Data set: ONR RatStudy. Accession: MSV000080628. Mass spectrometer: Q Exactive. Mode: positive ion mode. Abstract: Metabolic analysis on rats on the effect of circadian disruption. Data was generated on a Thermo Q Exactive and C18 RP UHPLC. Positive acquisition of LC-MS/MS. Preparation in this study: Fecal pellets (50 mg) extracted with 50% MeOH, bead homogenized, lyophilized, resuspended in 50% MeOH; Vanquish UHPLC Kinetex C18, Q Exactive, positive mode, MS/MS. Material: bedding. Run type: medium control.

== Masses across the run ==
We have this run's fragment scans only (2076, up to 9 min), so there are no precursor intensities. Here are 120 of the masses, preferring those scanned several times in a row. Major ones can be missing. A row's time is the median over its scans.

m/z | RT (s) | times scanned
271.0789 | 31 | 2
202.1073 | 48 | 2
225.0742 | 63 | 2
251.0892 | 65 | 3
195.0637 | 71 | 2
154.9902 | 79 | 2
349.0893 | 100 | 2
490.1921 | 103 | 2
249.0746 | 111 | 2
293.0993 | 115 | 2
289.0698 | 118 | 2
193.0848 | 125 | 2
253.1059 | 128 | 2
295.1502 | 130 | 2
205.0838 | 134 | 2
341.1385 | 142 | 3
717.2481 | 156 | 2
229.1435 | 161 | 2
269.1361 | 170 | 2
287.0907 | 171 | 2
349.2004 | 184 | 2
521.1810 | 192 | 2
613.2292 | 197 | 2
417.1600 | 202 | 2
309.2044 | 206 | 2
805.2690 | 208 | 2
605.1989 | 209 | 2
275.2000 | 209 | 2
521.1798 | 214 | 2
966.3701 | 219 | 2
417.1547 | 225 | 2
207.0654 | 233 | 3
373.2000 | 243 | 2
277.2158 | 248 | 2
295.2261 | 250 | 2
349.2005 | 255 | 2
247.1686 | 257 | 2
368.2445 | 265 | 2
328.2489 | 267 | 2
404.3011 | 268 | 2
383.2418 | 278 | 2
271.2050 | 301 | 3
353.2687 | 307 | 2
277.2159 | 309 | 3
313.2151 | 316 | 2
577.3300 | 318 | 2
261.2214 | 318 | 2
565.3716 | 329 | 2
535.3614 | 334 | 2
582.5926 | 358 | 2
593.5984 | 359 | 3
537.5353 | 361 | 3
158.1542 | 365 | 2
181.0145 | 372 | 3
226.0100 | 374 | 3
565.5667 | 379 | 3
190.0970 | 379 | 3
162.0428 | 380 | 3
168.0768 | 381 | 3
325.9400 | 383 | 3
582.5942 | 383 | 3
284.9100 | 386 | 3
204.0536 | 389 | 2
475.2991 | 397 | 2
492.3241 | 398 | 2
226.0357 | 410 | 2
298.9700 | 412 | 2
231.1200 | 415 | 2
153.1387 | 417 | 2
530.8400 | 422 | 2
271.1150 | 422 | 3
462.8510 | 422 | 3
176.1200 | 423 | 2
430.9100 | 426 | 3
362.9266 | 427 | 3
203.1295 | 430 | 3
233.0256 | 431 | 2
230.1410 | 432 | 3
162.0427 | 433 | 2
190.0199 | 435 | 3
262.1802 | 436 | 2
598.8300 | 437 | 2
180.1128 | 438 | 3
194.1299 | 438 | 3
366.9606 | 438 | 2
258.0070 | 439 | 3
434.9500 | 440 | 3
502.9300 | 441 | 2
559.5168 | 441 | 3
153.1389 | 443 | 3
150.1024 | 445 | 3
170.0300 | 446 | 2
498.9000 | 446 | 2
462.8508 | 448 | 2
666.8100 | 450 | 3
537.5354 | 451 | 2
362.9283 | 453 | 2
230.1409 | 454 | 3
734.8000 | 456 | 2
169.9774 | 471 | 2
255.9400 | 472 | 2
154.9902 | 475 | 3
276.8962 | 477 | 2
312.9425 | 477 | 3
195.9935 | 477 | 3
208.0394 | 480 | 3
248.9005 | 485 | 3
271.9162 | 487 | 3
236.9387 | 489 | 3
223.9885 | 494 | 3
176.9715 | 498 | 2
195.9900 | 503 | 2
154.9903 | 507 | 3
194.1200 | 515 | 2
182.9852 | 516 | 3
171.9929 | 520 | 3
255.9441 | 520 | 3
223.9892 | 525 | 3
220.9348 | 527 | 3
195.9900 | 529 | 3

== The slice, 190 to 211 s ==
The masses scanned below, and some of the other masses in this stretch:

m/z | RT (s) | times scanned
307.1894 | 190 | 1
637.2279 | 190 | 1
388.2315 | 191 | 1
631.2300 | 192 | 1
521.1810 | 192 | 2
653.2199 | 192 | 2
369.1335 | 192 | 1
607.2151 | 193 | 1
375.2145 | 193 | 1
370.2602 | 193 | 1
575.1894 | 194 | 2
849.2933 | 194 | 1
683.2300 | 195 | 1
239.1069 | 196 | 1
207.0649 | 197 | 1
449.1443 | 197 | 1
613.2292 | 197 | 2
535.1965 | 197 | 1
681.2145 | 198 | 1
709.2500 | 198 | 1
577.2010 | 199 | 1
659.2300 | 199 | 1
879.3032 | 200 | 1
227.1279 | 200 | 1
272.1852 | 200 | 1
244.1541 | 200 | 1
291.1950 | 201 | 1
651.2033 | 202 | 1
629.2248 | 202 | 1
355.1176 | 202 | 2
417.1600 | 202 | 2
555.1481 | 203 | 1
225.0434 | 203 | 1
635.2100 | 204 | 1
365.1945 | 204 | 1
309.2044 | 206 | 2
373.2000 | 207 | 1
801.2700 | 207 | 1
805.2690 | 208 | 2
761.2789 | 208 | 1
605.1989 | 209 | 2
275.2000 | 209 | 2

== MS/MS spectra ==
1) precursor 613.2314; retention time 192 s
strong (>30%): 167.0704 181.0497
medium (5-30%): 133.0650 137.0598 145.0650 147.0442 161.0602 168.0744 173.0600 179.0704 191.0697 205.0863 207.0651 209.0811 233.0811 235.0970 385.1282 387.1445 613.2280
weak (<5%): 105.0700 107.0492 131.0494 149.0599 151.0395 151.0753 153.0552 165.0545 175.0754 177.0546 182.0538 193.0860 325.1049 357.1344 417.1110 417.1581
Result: Best ion formula, uncertain: C32H37O12+. Estimated probability 0.82.
Assigned peaks: 613.2280 C32H37O12+ (precursor); 387.1445 C21H23O7+; 385.1282 C21H21O7+; 357.1344 C20H21O6+; 235.0970 C13H15O4+; 233.0811 C13H13O4+; 209.0811 C11H13O4+; 207.0651 C11H11O4+; 205.0863 C12H13O3+; 193.0860 C11H13O3+; 191.0697 C11H11O3+; 181.0497 C9H9O4+; 179.0704 C10H11O3+; 173.0600 C11H9O2+; 167.0704 C9H11O3+; 161.0602 C10H9O2+; 151.0753 C9H11O2+; 147.0442 C9H7O2+; 145.0650 C10H9O+; 137.0598 C8H9O2+; 133.0650 C9H9O+

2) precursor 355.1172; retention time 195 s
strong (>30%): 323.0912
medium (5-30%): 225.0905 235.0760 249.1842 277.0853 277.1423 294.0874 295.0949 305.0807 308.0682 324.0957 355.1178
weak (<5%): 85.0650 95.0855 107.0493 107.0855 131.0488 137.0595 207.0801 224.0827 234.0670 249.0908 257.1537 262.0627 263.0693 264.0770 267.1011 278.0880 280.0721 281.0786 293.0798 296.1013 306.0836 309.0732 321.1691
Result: Ion formula C20H19O6+; adduct and structure open. Estimated probability 0.98.
Assigned peaks: 355.1178 C20H19O6+ (precursor); 323.0912 C19H15O5+; 305.0807 C19H13O4+; 295.0949 C18H15O4+; 293.0798 C18H13O4+; 277.0853 C18H13O3+; 235.0760 C16H11O2+; 225.0905 C15H13O2+; 95.0855 C7H11+

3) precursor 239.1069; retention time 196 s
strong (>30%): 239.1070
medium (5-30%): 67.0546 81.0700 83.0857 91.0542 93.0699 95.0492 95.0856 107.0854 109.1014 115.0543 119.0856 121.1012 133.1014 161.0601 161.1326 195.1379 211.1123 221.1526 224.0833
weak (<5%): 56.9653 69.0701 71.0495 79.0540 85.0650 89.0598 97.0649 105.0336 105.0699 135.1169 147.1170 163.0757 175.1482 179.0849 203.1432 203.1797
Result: Best ion formula, uncertain: C16H15O2+. Estimated probability 0.78.
Assigned peaks: 239.1070 C16H15O2+ (precursor); 224.0833 C15H12O2+•; 211.1123 C15H15O+; 179.0849 C14H11+; 163.0757 C10H11O2+; 161.0601 C10H9O2+; 119.0856 C9H11+; 115.0543 C9H7+; 107.0854 C8H11+; 105.0699 C8H9+; 105.0336 C7H5O+; 97.0649 C6H9O+; 95.0492 C6H7O+; 93.0699 C7H9+; 91.0542 C7H7+; 85.0650 C5H9O+; 81.0700 C6H9+; 79.0540 C6H7+; 71.0495 C4H7O+; 69.0701 C5H9+; 67.0546 C5H7+

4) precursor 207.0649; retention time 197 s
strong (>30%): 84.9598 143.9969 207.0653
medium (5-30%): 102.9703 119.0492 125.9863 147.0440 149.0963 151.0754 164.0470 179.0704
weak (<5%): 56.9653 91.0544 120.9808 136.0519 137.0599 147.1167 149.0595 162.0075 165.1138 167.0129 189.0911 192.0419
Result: Best ion formula, uncertain: C11H11O4+. Much of the strong signal is not assigned to this ion.

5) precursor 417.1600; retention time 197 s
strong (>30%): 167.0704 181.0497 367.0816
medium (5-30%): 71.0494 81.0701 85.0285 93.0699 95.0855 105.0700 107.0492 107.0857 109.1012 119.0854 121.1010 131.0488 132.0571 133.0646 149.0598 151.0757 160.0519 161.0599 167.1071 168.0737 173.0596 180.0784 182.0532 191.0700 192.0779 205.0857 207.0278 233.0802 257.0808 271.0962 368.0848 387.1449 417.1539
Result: Fragments with one fitting formula: 121.1010 C9H13+, 119.0854 C9H11+, 109.1012 C8H13+, 107.0857 C8H11+, 105.0700 C8H9+, 95.0855 C7H11+, 93.0699 C7H9+, 85.0285 C4H5O2+, 81.0701 C6H9+.

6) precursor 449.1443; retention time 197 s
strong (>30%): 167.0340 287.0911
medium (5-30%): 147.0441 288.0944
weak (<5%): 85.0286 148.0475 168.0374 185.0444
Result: Likely formula C22H24O10 ([M+H]+, ion C22H25O10+). Estimated probability 1.00.
Assigned peaks: 287.0911 C16H15O5+; 167.0340 C8H7O4+; 147.0441 C9H7O2+
Possible structures for C22H24O10 [M+H]+ (probability): 19% Sakuranin, COc1cc2c(c(OC3OC(CO)C(O)C(O)C3O)c1)C(=O)CC(c1ccc(O)cc1)O2; 12% COc1cc(O)c2c(c1)OC(c1ccc(OC3OC(CO)C(O)C(O)C3O)cc1)CC2=O; 69% not listed

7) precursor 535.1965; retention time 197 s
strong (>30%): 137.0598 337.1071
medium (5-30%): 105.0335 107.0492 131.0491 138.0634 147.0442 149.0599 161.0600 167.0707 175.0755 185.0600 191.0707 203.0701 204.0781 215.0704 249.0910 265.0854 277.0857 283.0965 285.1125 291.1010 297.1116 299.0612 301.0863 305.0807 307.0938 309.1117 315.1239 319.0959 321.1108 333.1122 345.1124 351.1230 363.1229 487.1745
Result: Likely formula C30H30O9 ([M+H]+, ion C30H31O9+). Estimated probability 0.82.
Assigned peaks: 487.1745 C29H27O7+; 363.1229 C22H19O5+; 351.1230 C21H19O5+; 345.1124 C22H17O4+; 337.1071 C20H17O5+; 333.1122 C21H17O4+; 321.1108 C20H17O4+; 319.0959 C20H15O4+; 315.1239 C18H19O5+; 309.1117 C19H17O4+; 305.0807 C19H13O4+; 301.0863 C20H13O3+; 297.1116 C18H17O4+; 291.1010 C19H15O3+; 285.1125 C17H17O4+; 283.0965 C17H15O4+; 277.0857 C18H13O3+; 265.0854 C17H13O3+; 249.0910 C17H13O2+; 215.0704 C13H11O3+; 203.0701 C12H11O3+; 191.0707 C11H11O3+; 185.0600 C12H9O2+; 175.0755 C11H11O2+; 167.0707 C9H11O3+; 161.0600 C10H9O2+; 149.0599 C9H9O2+; 147.0442 C9H7O2+; 137.0598 C8H9O2+; 131.0491 C9H7O+; 107.0492 C7H7O+; 105.0335 C7H5O+
Possible structures for C30H30O9 [M+H]+ (probability): 43% COc1cc(C2Oc3c(OC)cc(C4Oc5c(OC)cc(C=CC=O)cc5C4CO)cc3C2CO)ccc1O; 57% not listed

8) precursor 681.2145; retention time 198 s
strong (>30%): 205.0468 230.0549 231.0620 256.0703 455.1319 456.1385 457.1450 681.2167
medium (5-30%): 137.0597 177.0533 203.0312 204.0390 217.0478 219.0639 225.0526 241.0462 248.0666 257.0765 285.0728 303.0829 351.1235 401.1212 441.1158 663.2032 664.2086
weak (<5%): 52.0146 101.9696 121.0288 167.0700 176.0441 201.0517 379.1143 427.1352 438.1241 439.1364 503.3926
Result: Likely formula C33H38O14 ([M+Na]+, ion C33H38NaO14+). Estimated probability 0.95.
Assigned peaks: 681.2167 C33H38NaO14+ (precursor); 663.2032 C33H36NaO13+; 457.1450 C22H26NaO9+; 351.1235 C21H19O5+; 285.0728 C14H14NaO5+; 256.0703 C13H13NaO4+•; 241.0462 C12H10NaO4+; 231.0620 C11H12NaO4+; 230.0549 C11H11NaO4+•; 225.0526 C12H10NaO3+; 217.0478 C10H10NaO4+; 205.0468 C9H10NaO4+; 204.0390 C9H9NaO4+•; 203.0312 C9H8NaO4+; 201.0517 C10H10NaO3+; 177.0533 C8H10NaO3+; 167.0700 C9H11O3+; 137.0597 C8H9O2+; 121.0288 C7H5O2+

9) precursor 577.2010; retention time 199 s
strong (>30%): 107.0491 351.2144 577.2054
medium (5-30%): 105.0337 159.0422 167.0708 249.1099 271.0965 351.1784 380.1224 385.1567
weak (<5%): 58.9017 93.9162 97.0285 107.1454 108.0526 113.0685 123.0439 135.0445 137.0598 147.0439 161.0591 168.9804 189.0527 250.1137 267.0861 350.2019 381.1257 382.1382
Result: Candidate ion formulas, none certain: C30H34NaO10+, score 0.10.

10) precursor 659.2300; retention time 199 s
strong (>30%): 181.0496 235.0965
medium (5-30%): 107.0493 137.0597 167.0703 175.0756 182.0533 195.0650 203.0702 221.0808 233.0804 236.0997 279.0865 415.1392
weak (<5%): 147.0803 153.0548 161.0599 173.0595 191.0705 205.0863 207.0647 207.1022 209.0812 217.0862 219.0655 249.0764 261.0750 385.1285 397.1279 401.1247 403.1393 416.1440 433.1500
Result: Elutes with scan 8, and together they fit one molecule, C33H38O14, as [M+Na]+ there and [M+H]+ here. The ion is then C33H39O14+.
Assigned peaks: 415.1392 C22H23O8+; 279.0865 C14H15O6+; 235.0965 C13H15O4+; 233.0804 C13H13O4+; 221.0808 C12H13O4+; 207.0647 C11H11O4+; 203.0702 C12H11O3+; 195.0650 C10H11O4+; 181.0496 C9H9O4+; 175.0756 C11H11O2+; 167.0703 C9H11O3+; 137.0597 C8H9O2+; 107.0493 C7H7O+

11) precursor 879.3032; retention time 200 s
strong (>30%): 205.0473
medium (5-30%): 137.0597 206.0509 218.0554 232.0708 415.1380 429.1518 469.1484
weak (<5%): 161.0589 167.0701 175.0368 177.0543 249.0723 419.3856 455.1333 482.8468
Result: Best ion formula, uncertain: C43H52NaO18+. Estimated probability 0.66.
Assigned peaks: 218.0554 C10H11NaO4+•; 205.0473 C9H10NaO4+; 175.0368 C8H8NaO3+; 137.0597 C8H9O2+

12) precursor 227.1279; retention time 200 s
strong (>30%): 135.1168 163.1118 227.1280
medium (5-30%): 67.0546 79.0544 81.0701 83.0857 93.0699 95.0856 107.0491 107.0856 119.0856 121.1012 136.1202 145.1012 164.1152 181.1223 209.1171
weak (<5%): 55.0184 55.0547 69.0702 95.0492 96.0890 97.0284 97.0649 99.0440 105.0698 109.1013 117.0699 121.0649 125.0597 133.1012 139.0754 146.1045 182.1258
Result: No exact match. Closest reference: Dodecanedioic acid, O=C(O)CCCCCCCCCCC(=O)O ([M+H]+ 231.1591), shifted by -4.0313 (-H4). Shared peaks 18, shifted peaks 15. Formula C12H18O4, [M+H]+. The scaffold is a hypothesis.
Assigned peaks: 227.1280 C12H19O4+ (precursor); 209.1171 C12H17O3+; 181.1223 C11H17O2+; 163.1118 C11H15O+; 145.1012 C11H13+; 135.1168 C10H15+; 133.1012 C10H13+; 125.0597 C7H9O2+; 121.1012 C9H13+; 121.0649 C8H9O+; 119.0856 C9H11+; 117.0699 C9H9+; 109.1013 C8H13+; 107.0856 C8H11+; 107.0491 C7H7O+; 105.0698 C8H9+; 97.0649 C6H9O+; 97.0284 C5H5O2+; 95.0856 C7H11+; 95.0492 C6H7O+; 93.0699 C7H9+; 83.0857 C6H11+; 81.0701 C6H9+; 79.0544 C6H7+; 69.0702 C5H9+; 67.0546 C5H7+; 55.0547 C4H7+

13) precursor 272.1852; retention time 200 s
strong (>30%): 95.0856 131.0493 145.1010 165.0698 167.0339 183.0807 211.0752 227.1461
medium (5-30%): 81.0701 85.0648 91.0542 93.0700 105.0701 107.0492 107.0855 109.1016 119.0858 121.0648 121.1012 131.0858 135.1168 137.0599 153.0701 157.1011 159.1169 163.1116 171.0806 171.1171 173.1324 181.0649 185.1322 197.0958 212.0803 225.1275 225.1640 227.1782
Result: Fragments with one fitting formula: 135.1168 C10H15+, 121.1012 C9H13+, 109.1016 C8H13+, 107.0855 C8H11+, 95.0856 C7H11+, 93.0700 C7H9+, 81.0701 C6H9+.

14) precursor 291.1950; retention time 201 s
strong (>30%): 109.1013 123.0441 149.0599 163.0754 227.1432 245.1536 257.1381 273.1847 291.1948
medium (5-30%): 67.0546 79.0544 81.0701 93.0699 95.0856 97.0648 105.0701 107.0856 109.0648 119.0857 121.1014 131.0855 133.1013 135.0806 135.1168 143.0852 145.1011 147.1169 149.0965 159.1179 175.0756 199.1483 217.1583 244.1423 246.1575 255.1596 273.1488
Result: Ion formula C18H27O3+; adduct and structure open. Estimated probability 1.00.
Assigned peaks: 291.1948 C18H27O3+ (precursor); 273.1847 C18H25O2+; 245.1536 C16H21O2+; 227.1432 C16H19O+; 217.1583 C15H21O+; 199.1483 C15H19+; 175.0756 C11H11O2+; 163.0754 C10H11O2+; 159.1179 C12H15+; 149.0965 C10H13O+; 149.0599 C9H9O2+; 147.1169 C11H15+; 145.1011 C11H13+; 143.0852 C11H11+; 135.1168 C10H15+; 135.0806 C9H11O+; 133.1013 C10H13+; 131.0855 C10H11+; 123.0441 C7H7O2+; 121.1014 C9H13+; 119.0857 C9H11+; 109.1013 C8H13+; 109.0648 C7H9O+; 107.0856 C8H11+; 105.0701 C8H9+; 97.0648 C6H9O+; 95.0856 C7H11+; 93.0699 C7H9+; 81.0701 C6H9+; 79.0544 C6H7+; 67.0546 C5H7+

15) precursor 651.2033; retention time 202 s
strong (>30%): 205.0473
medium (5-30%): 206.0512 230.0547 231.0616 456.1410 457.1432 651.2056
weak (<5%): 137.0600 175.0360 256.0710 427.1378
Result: Likely formula C32H36O13 ([M+Na]+, ion C32H36NaO13+). This scan alone may not settle the call. Estimated probability 0.87.
Assigned peaks: 651.2056 C32H36NaO13+ (precursor); 231.0616 C11H12NaO4+; 230.0547 C11H11NaO4+•; 205.0473 C9H10NaO4+; 137.0600 C8H9O2+

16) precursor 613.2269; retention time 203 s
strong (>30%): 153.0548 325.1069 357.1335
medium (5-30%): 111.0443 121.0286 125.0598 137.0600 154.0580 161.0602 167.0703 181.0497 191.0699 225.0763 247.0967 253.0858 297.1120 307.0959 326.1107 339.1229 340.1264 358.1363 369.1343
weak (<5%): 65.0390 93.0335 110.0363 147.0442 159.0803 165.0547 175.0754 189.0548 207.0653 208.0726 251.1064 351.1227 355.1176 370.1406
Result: Likely formula C32H36O12 ([M+H]+, ion C32H37O12+). Estimated probability 0.82.
Assigned peaks: 369.1343 C21H21O6+; 357.1335 C20H21O6+; 339.1229 C20H19O5+; 325.1069 C19H17O5+; 307.0959 C19H15O4+; 297.1120 C18H17O4+; 253.0858 C16H13O3+; 247.0967 C14H15O4+; 225.0763 C11H13O5+; 191.0699 C11H11O3+; 181.0497 C9H9O4+; 167.0703 C9H11O3+; 165.0547 C9H9O3+; 161.0602 C10H9O2+; 153.0548 C8H9O3+; 137.0600 C8H9O2+; 125.0598 C7H9O2+; 121.0286 C7H5O2+; 111.0443 C6H7O2+; 93.0335 C6H5O+; 65.0390 C5H5+
Possible structures for C32H36O12 [M+H]+ (probability): 15% COc1cc(C(=O)C(CO)Oc2c(OC)cc(C3Oc4c(OC)cc(C=CCO)cc4C3CO)cc2OC)cc(OC)c1O (in silico); 85% not listed

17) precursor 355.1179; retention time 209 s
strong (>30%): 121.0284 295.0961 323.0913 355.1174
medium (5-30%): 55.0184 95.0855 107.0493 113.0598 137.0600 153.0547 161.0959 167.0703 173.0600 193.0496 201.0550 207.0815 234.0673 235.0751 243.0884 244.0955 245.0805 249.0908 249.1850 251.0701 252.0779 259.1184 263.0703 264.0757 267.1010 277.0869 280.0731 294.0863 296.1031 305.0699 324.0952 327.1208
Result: Likely formula C20H18O6 ([M+H]+, ion C20H19O6+). Estimated probability 0.72.
Assigned peaks: 355.1174 C20H19O6+ (precursor); 327.1208 C19H19O5+; 323.0913 C19H15O5+; 296.1031 C18H16O4+•; 295.0961 C18H15O4+; 280.0731 C17H12O4+•; 277.0869 C18H13O3+; 267.1010 C17H15O3+; 263.0703 C17H11O3+; 252.0779 C16H12O3+•; 251.0701 C16H11O3+; 249.0908 C17H13O2+; 245.0805 C14H13O4+; 235.0751 C16H11O2+; 207.0815 C15H11O+; 201.0550 C12H9O3+; 193.0496 C10H9O4+; 173.0600 C11H9O2+; 167.0703 C9H11O3+; 161.0959 C11H13O+; 153.0547 C8H9O3+; 137.0600 C8H9O2+; 121.0284 C7H5O2+; 113.0598 C6H9O2+; 107.0493 C7H7O+; 95.0855 C7H11+; 55.0184 C3H3O+
Possible structures for C20H18O6 [M+H]+ (probability): 7% COC1=C(c2ccc(O)cc2)C2(CO2)C(OC)(c2ccc(O)cc2)C1=O; 3% 3-Hydroxyterphenyllin, COc1cc(-c2ccc(O)cc2)c(OC)c(O)c1-c1ccc(O)c(O)c1; 90% not listed

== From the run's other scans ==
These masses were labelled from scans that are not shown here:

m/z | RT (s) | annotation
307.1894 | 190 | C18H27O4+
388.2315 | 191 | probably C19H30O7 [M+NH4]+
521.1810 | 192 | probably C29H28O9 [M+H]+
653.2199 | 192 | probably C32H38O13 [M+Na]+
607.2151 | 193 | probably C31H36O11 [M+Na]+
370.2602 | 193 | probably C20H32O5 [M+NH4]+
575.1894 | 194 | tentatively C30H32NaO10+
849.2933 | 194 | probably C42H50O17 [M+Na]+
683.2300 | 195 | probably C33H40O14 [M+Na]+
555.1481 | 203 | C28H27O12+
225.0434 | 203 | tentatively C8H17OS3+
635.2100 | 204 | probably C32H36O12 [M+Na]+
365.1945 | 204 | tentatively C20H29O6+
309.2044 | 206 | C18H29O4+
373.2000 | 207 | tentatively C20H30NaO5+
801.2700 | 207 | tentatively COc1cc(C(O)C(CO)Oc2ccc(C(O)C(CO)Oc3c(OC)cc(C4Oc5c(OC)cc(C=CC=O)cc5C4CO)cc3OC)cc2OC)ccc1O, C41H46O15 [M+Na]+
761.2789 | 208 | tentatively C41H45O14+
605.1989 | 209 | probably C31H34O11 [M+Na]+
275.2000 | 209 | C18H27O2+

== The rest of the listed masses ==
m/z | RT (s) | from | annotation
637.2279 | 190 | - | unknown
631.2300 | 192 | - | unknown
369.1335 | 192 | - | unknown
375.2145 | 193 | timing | probably [M+Na]+ of the molecule that gives 370.2602 (C20H32O5)
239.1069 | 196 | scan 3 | tentatively C16H15O2+
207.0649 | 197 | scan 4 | tentatively C11H11O4+ (the spectrum may be mixed)
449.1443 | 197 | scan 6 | probably C22H24O10 [M+H]+
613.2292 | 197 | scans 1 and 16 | probably C32H36O12 [M+H]+
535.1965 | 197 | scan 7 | probably C30H30O9 [M+H]+
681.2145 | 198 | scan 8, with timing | probably [M+Na]+ of the molecule that gives 659.2300 (C33H38O14)
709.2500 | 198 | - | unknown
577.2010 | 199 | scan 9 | unknown
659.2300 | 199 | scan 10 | probably C33H38O14 [M+H]+
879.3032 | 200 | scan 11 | tentatively C43H52NaO18+
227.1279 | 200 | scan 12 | probably C12H18O4 [M+H]+
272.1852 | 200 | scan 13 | unknown
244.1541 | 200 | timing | probably [M+NH4]+ of the molecule that gives 227.1279 (C12H18O4)
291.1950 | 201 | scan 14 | C18H27O3+
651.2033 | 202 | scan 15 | probably C32H36O13 [M+Na]+
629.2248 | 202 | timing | probably [M+H]+ of the molecule that gives 651.2033 (C32H36O13)
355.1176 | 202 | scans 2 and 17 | probably C20H18O6 [M+H]+
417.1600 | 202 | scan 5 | unknown
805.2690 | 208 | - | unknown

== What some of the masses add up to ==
- At 193 s, 2 masses probably come from one molecule, C20H32O5: 370.2602 [M+NH4]+ and 375.2145 [M+Na]+.
- At 199 s, 2 masses probably come from one molecule, C33H38O14: 659.2300 [M+H]+ and 681.2145 [M+Na]+.
- At 200 s, 2 masses probably come from one molecule, C12H18O4: 227.1279 [M+H]+ and 244.1541 [M+NH4]+.
- At 202 s, 2 masses probably come from one molecule, C32H36O13: 651.2033 [M+Na]+ and 629.2248 [M+H]+.